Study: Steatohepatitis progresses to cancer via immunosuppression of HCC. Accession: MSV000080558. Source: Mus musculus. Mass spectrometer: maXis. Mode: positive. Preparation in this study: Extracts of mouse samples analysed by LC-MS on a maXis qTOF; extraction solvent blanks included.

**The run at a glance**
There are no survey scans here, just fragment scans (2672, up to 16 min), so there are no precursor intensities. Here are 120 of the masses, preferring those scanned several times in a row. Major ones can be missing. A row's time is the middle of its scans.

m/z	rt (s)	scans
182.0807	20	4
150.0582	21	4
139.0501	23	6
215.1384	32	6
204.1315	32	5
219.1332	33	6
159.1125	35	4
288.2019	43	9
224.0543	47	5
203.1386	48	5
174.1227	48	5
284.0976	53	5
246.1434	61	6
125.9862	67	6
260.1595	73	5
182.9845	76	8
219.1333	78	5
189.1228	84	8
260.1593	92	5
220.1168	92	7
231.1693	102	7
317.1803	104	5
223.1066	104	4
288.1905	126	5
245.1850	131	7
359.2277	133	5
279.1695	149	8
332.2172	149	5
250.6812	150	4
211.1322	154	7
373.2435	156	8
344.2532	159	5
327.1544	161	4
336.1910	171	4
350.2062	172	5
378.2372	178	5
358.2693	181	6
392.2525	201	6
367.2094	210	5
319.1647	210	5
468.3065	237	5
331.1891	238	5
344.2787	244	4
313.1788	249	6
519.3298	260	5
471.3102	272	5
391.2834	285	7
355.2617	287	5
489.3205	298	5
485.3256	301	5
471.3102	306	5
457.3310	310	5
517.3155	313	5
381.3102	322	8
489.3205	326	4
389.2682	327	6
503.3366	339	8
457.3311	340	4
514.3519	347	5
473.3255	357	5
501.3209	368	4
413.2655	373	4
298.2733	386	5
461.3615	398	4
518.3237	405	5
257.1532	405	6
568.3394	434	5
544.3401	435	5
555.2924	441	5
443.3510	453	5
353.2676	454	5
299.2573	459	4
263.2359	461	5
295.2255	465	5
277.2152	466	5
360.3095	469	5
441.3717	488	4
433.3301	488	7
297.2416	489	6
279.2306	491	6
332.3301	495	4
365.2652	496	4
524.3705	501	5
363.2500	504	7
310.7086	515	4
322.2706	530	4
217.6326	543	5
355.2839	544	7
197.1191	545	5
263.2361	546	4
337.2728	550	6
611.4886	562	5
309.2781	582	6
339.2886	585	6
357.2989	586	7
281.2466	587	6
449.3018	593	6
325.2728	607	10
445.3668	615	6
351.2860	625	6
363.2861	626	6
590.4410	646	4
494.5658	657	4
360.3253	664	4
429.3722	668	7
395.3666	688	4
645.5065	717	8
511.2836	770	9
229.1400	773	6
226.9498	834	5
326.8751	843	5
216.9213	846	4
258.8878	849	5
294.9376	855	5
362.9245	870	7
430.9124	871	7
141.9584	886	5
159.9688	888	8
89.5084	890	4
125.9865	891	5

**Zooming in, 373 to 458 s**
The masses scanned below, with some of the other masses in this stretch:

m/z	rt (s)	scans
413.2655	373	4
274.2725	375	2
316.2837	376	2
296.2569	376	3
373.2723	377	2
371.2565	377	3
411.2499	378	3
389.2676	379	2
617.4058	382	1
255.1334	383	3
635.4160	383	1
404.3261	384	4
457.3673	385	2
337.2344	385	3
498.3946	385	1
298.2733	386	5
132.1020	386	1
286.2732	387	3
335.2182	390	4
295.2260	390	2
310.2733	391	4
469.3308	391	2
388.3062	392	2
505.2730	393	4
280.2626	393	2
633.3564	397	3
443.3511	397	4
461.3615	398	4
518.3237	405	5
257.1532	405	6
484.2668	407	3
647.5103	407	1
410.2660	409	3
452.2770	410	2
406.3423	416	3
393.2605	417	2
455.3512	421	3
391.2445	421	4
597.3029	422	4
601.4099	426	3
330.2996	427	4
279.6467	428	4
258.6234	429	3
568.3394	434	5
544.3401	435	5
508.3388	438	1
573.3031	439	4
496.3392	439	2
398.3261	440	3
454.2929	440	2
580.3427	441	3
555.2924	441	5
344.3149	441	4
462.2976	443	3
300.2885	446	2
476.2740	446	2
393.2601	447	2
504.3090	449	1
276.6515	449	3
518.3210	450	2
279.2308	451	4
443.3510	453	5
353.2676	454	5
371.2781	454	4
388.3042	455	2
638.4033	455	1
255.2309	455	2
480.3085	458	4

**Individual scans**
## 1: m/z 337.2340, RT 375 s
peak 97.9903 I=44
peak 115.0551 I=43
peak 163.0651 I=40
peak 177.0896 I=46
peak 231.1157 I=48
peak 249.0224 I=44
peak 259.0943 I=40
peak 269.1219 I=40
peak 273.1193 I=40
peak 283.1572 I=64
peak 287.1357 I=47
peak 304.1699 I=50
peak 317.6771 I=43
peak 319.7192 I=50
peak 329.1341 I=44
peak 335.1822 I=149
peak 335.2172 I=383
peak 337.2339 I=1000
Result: Best ion formula, uncertain: C18H34NaO4+.

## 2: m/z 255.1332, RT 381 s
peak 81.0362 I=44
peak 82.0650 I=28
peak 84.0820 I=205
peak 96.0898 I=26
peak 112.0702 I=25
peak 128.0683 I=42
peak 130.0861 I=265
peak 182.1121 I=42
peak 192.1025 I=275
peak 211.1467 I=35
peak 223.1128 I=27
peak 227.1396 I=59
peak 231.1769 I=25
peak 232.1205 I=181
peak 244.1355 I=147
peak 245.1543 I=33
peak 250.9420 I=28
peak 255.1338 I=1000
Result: Ion C12H19N2O4+, likely [M+H]+ of C12H18N2O4; structure open.

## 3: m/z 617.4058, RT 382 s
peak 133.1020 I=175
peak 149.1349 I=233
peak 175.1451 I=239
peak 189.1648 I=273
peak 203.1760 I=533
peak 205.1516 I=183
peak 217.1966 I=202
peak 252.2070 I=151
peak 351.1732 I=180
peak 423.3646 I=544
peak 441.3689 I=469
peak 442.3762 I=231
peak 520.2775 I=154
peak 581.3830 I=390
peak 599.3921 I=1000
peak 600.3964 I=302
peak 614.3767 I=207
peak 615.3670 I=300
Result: Losses from the precursor: 2 H2O to 581.3830. No formula scored well. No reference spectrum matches.

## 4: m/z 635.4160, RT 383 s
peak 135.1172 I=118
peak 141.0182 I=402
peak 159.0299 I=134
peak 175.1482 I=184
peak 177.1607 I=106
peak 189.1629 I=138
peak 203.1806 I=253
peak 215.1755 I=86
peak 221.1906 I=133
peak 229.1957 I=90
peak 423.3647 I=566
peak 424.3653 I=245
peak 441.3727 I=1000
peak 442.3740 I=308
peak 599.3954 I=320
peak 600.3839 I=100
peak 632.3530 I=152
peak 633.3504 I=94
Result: Best ion formula, uncertain: C36H59O9+. This scan alone may not settle the call. Confidence 0.63.
Annotated peaks:
- 599.3954 = C36H55O7+ loss of 2 H2O
- 441.3727 = C30H49O2+
- 229.1957 = C17H25+
- 221.1906 = C15H25O+
- 189.1629 = C14H21+
- 175.1482 = C13H19+
- 141.0182 = C6H5O4+
- 135.1172 = C10H15+

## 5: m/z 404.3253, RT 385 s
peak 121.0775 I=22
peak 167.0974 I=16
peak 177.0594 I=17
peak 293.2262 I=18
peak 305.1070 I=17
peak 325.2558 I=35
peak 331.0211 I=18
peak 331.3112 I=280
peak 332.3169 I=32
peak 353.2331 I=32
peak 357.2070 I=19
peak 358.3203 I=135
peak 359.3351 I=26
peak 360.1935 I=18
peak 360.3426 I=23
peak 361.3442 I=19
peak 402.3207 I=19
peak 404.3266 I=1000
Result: Best ion formula, uncertain: C24H42N3O2+. This scan alone may not settle the call. Confidence 0.80.
Annotated peaks:
- 404.3266 = C24H42N3O2+ (precursor)
- 358.3203 = C23H40N3+ loss of CH2O2
- 331.3112 = C22H39N2+ loss of C2H3NO2
- 293.2262 = C22H29+

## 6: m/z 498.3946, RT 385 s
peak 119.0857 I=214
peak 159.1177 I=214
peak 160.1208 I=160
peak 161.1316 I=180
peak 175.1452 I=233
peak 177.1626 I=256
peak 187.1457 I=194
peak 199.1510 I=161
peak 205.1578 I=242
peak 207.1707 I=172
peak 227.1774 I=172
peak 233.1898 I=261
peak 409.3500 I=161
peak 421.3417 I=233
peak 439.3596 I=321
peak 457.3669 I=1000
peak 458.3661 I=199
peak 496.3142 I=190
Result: Low-mass fragments fit 161.1316 C12H17+, 119.0857 C9H11+. No formula scored well. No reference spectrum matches.

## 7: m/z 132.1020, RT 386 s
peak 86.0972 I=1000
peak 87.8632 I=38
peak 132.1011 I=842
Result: Ion C6H14NO2+, likely [M+H]+ of C6H13NO2; structure open. This scan alone may not settle the call. Confidence 0.84.
Chance of each structure for C6H13NO2 [M+H]+:
- Leucine, CC(C)CC(N)C(=O)O 45%
- Isoleucine, CCC(C)C(N)C(=O)O 7%
- other 48%
Annotated peaks:
- 132.1011 = C6H14NO2+ (precursor)
- 86.0972 = C5H12N+ loss of CH2O2

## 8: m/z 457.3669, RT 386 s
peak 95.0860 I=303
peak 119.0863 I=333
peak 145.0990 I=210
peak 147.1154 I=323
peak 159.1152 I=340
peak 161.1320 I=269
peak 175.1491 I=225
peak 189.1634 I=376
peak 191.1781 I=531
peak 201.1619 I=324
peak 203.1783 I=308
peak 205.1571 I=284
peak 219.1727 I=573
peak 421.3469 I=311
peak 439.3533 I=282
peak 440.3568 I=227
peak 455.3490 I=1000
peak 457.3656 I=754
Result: Ion C30H49O3+, likely [M+H]+ of C30H48O3; structure open.

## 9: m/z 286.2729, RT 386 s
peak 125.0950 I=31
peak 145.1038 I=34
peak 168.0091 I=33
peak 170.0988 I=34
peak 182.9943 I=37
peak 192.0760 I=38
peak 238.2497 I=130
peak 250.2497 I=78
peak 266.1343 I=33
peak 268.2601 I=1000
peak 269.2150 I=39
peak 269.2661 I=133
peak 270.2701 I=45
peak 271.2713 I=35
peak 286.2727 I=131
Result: The ion is C17H36NO2+. This scan alone may not settle the call.

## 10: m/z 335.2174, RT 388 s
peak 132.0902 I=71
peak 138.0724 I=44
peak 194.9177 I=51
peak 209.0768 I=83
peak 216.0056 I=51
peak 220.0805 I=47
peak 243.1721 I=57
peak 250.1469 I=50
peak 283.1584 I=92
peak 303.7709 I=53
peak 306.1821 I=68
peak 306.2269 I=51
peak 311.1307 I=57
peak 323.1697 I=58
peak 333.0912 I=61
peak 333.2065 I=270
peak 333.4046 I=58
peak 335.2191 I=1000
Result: Best ion formula, uncertain: C18H32NaO4+. This scan alone may not settle the call.

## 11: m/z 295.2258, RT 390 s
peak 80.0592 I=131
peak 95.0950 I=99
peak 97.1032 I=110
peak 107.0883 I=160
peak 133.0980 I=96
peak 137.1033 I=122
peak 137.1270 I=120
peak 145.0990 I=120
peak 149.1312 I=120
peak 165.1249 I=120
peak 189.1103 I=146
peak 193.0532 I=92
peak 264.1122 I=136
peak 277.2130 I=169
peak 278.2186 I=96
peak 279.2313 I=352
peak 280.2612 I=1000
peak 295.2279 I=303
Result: Best ion formula, uncertain: C18H31O3+. Some main peaks are unassigned, so the spectrum may be mixed.

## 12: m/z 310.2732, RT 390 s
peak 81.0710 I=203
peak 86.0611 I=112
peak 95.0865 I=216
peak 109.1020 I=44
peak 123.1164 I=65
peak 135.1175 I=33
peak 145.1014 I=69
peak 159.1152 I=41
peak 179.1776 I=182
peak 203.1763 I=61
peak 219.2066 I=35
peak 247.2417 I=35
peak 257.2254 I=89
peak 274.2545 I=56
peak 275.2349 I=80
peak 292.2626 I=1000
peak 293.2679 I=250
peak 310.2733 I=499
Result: The ion is C19H36NO2+. This scan alone may not settle the call. Confidence 0.93.
Annotated peaks:
- 310.2733 = C19H36NO2+ (precursor)
- 292.2626 = C19H34NO+ loss of H2O
- 275.2349 = C19H31O+ loss of H2O + NH3
- 257.2254 = C19H29+ loss of 2 H2O + NH3
- 145.1014 = C11H13+
- 123.1164 = C9H15+

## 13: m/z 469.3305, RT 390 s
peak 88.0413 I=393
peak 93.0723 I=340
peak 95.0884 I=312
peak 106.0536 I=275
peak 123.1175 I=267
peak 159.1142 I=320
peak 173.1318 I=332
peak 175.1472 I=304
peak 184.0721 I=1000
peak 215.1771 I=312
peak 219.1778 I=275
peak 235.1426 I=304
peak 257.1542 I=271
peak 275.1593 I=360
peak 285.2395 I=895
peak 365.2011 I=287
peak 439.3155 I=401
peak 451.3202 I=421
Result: Losses from the precursor: H2O to 451.3202. Low-mass fragments fit 173.1318 C13H17+, 123.1175 C9H15+. No formula scored well. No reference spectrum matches.

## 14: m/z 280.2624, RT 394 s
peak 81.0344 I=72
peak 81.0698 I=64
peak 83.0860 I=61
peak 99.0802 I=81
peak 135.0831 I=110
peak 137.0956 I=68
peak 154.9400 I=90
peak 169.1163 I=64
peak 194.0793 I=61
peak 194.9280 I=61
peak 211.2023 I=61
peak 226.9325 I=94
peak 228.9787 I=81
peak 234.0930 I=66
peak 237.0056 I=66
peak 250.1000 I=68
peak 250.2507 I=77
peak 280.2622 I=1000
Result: Best ion formula, uncertain: C18H34NO+.

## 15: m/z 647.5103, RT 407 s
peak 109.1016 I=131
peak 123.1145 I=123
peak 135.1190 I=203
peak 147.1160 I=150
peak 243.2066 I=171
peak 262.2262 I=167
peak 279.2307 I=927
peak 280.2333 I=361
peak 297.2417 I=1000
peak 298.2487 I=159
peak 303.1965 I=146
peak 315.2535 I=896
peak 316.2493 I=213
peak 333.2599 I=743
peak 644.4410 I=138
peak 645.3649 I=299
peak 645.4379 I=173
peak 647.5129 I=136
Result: Low-mass fragments fit 147.1160 C11H15+, 109.1016 C8H13+. No formula scored well. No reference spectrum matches.

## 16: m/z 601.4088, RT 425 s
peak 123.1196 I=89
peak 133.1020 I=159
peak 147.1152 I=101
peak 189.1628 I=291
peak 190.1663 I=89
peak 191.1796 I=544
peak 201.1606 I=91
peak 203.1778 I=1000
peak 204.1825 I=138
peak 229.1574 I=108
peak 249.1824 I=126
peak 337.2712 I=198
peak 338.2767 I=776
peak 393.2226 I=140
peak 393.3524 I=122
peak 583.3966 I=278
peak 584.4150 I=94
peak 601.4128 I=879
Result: Losses from the precursor: H2O to 583.3966. No formula scored well. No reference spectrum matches.

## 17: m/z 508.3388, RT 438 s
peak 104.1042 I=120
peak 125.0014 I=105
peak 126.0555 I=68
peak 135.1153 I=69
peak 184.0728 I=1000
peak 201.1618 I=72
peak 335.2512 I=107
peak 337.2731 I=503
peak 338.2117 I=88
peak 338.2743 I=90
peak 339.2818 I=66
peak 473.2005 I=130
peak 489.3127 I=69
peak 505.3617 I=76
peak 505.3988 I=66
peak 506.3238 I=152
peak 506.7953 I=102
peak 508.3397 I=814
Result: Tentatively the lipid LPC 17:1 (C25H50NO7P, [M+H]+). Confidence 0.58.
Annotated peaks:
- 508.3397 = C25H51NO7P+ (precursor)
- 337.2731 = C21H37O3+
- 184.0728 = C5H15NO4P+
- 126.0555 = C6H8NO2+

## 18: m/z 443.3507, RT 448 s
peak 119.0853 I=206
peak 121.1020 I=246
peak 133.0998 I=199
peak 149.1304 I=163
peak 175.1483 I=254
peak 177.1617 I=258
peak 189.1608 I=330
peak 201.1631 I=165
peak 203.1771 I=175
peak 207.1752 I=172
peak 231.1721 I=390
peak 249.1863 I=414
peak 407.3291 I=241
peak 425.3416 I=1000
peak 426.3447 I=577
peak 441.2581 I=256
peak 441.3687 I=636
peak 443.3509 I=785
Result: The ion is C29H47O3+. This scan alone may not settle the call.

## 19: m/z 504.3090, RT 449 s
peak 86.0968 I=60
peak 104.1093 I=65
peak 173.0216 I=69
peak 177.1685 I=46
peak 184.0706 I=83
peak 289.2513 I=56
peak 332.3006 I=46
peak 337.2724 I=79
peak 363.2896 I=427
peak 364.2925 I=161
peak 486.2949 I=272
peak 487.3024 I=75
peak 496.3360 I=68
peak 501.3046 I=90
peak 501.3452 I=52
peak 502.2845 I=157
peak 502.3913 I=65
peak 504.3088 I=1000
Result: The ion is C25H47NO7P+. This scan alone may not settle the call. Confidence 0.91.
Annotated peaks:
- 504.3088 = C25H47NO7P+ (precursor)
- 487.3024 = C25H46NO6P+•
- 486.2949 = C25H45NO6P+ loss of H2O
- 363.2896 = C23H39O3+
- 337.2724 = C21H37O3+
- 289.2513 = C20H33O+
- 173.0216 = C3H10O6P+
- 86.0968 = C5H12N+

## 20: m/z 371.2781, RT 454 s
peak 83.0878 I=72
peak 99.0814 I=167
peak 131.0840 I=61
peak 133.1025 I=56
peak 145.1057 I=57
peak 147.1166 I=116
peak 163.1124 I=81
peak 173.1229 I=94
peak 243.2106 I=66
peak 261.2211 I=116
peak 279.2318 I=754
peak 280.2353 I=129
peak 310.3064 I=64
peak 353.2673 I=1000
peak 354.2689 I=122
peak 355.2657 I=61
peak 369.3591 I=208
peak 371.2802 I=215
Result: The ion is C21H39O5+. This scan alone may not settle the call. Confidence 0.95.
Annotated peaks:
- 371.2802 = C21H39O5+ (precursor)
- 353.2673 = C21H37O4+ loss of H2O
- 279.2318 = C18H31O2+ loss of C3H8O3
- 261.2211 = C18H29O+
- 243.2106 = C18H27+
- 147.1166 = C11H15+

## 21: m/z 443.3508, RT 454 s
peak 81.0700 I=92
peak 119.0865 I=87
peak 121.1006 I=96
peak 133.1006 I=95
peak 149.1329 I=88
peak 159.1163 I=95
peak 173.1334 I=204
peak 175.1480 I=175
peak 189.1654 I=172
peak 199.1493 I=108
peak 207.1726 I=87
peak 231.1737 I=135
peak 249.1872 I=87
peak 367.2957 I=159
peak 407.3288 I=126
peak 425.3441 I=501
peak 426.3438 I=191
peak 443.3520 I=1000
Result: The ion is C29H47O3+. This scan alone may not settle the call.

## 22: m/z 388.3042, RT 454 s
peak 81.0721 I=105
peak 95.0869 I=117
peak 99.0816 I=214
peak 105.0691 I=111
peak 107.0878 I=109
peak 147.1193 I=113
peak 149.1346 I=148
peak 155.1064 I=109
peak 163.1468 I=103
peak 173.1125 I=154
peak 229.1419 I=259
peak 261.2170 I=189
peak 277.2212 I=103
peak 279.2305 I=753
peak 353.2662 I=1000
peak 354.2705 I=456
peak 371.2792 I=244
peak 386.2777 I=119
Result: Ion C21H42NO5+, likely [M+NH4]+ of C21H38O5; structure open. Confidence 0.73.
Annotated peaks:
- 371.2792 = C21H39O5+ loss of NH3
- 353.2662 = C21H37O4+ loss of H2O + NH3
- 279.2305 = C18H31O2+
- 229.1419 = C12H21O4+
- 163.1468 = C12H19+
- 155.1064 = C9H15O2+
- 105.0691 = C8H9+

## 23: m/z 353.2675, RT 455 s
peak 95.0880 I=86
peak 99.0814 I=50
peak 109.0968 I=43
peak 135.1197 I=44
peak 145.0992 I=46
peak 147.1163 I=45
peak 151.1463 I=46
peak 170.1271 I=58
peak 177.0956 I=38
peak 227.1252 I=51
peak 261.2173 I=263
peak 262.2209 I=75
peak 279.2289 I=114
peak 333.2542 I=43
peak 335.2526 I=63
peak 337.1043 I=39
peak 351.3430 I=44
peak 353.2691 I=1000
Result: Elutes with scan 22, and together they fit one molecule, C21H38O5, as [M+NH4]+ there and [M+H-H2O]+ here. The ion is then C21H37O4+.

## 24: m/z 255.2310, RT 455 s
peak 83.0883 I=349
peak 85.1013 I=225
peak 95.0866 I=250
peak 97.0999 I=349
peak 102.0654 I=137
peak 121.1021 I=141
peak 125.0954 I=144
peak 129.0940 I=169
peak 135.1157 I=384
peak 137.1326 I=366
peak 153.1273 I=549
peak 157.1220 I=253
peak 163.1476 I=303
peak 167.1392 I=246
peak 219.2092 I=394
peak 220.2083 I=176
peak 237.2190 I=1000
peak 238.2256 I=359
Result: The ion is C16H31O2+.

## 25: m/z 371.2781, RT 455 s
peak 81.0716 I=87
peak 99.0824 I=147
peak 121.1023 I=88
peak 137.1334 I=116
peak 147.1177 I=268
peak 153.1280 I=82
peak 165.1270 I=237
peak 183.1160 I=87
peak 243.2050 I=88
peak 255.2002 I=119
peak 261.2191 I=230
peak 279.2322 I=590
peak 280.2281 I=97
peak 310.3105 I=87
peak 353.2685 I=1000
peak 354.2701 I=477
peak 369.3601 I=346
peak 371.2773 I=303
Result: Appears at about the same time as scan 22, and the two masses fit one molecule, C21H38O5, as [M+NH4]+ there and [M+H]+ here. That would make the ion C21H39O5+.
Annotated peaks:
- 371.2773 = C21H39O5+ (precursor)
- 353.2685 = C21H37O4+ loss of H2O
- 279.2322 = C18H31O2+ loss of C3H8O3
- 261.2191 = C18H29O+
- 183.1160 = C14H15+
- 165.1270 = C11H17O+
- 153.1280 = C10H17O+

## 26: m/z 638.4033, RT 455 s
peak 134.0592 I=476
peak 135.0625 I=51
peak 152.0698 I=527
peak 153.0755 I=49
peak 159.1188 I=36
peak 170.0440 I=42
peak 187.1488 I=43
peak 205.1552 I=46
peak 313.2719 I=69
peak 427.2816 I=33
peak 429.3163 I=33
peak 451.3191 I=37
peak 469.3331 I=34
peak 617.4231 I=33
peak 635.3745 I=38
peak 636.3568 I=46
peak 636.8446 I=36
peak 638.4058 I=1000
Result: [M+H]+ of C38H55NO7; a weak lead is CNc1ccccc1C(=O)OC1CC2(C)C(O)CC3(C)C(C(=O)CC4C5(C)CCC(O)C(C)(CO)C5CCC43C)C2CC1(C)C=O or something close to it. Confidence 0.52.
Chance of each structure for C38H55NO7 [M+H]+:
- CNc1ccccc1C(=O)OC1CC2(C)C(O)CC3(C)C(C(=O)CC4C5(C)CCC(O)C(C)(CO)C5CCC43C)C2CC1(C)C=O 44%
- CNc1ccccc1C(=O)OC1CC2(C)C(O)CC3(C)C4(C)CCC5C(C)(CO)C(O)CCC5(C)C4CC4OC43C2CC1(C)C=O 18%
- other 38%
Annotated peaks:
- 638.4058 = C38H56NO7+ (precursor)
- 451.3191 = C30H43O3+
- 429.3163 = C31H41O+
- 427.2816 = C27H39O4+
- 313.2719 = C19H37O3+
- 170.0440 = C7H8NO4+
- 152.0698 = C8H10NO2+
- 134.0592 = C8H8NO+

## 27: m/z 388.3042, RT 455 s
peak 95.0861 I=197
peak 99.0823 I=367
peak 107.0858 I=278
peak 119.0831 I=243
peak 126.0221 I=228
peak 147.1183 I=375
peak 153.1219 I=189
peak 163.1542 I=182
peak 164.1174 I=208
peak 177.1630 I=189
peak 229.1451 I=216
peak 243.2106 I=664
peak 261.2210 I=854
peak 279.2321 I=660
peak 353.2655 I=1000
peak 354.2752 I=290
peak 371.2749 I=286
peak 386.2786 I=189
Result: Ion C21H42NO5+, likely [M+NH4]+ of C21H38O5; structure open.

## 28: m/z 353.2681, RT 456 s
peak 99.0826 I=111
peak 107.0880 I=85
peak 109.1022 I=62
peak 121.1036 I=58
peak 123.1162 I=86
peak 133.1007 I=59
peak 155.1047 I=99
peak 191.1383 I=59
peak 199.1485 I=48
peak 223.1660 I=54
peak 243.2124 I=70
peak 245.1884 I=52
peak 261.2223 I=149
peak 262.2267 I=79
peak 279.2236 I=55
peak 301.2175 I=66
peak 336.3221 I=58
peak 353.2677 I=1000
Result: Appears at about the same time as scan 22, and the two masses fit one molecule, C21H38O5, as [M+NH4]+ there and [M+H-H2O]+ here. That would make the ion C21H37O4+.

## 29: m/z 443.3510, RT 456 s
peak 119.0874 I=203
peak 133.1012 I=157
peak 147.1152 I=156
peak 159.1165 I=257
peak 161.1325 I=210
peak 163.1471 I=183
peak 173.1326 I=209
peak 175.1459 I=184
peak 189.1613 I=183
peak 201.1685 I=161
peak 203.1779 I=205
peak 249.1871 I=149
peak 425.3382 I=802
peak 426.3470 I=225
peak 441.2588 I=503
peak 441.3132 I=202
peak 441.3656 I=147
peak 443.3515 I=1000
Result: The ion is C29H47O3+.

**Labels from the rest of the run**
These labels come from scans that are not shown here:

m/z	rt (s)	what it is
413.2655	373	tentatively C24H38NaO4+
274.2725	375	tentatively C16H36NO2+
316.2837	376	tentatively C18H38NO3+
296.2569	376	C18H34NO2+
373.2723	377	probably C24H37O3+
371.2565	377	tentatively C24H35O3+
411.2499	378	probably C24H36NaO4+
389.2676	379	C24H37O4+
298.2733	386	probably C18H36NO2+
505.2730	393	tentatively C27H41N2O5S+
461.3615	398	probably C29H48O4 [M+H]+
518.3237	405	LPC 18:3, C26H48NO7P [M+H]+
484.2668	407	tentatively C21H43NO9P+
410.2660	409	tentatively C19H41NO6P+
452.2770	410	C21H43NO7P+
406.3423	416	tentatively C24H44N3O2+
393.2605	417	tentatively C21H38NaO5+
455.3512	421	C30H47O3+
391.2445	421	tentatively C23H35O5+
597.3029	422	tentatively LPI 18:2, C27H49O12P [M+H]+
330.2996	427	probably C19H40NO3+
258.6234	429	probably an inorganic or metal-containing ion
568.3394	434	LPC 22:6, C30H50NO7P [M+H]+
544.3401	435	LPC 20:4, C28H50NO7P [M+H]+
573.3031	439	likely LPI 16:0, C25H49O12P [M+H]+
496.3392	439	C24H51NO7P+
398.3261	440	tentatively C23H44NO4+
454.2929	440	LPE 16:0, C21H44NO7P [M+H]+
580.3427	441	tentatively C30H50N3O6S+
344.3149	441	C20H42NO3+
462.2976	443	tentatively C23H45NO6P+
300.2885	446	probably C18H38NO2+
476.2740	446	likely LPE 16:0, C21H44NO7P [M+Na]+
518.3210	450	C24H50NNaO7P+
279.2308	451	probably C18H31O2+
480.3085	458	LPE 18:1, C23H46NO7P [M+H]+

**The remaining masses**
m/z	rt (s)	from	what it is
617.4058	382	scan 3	not assigned
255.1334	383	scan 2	probably C12H18N2O4 [M+H]+
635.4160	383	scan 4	tentatively C36H59O9+
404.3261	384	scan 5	tentatively C24H42N3O2+
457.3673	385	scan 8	probably C30H48O3 [M+H]+
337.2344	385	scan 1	tentatively C18H34NaO4+
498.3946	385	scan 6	not assigned
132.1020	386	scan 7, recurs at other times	probably C6H13NO2 [M+H]+ (perhaps background, or a peak's tail)
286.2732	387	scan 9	probably C17H36NO2+
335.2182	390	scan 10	tentatively C18H32NaO4+
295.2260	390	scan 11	tentatively C18H31O3+ (the spectrum may be mixed)
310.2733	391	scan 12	probably C19H36NO2+
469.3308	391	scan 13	not assigned
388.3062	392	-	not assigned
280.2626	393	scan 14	tentatively C18H34NO+
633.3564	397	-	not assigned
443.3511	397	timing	probably [M+H-H2O]+ of the molecule that gives 461.3615 (C29H48O4)
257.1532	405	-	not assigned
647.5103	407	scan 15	not assigned
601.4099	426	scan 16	not assigned
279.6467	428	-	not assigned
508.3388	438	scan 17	tentatively LPC 17:1, C25H50NO7P [M+H]+
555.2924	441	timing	probably [M+H-H2O]+ of the molecule that gives 573.3031 (likely LPI 16:0)
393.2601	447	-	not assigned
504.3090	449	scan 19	probably C25H47NO7P+
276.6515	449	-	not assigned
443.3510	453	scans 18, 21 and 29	probably C29H47O3+
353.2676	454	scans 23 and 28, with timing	probably [M+H-H2O]+ of the molecule that gives 388.3042 (C21H38O5)
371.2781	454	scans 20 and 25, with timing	probably [M+H]+ of the molecule that gives 388.3042 (C21H38O5)
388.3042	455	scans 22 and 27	probably C21H38O5 [M+NH4]+
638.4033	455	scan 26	tentatively CNc1ccccc1C(=O)OC1CC2(C)C(O)CC3(C)C(C(=O)CC4C5(C)CCC(O)C(C)(CO)C5CCC43C)C2CC1(C)C=O or an isomer, C38H55NO7 [M+H]+
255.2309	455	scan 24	probably C16H31O2+

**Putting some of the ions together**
- At 398 s, 2 masses probably come from one molecule, C29H48O4: 461.3615 [M+H]+ and 443.3511 [M+H-H2O]+.
- At 439 s, 2 masses probably come from one molecule, likely LPI 16:0 (C25H49O12P): 573.3031 [M+H]+ and 555.2924 [M+H-H2O]+.
- At 455 s, 3 masses probably come from one molecule, C21H38O5: 388.3042 [M+NH4]+, 371.2781 [M+H]+ and 353.2676 [M+H-H2O]+.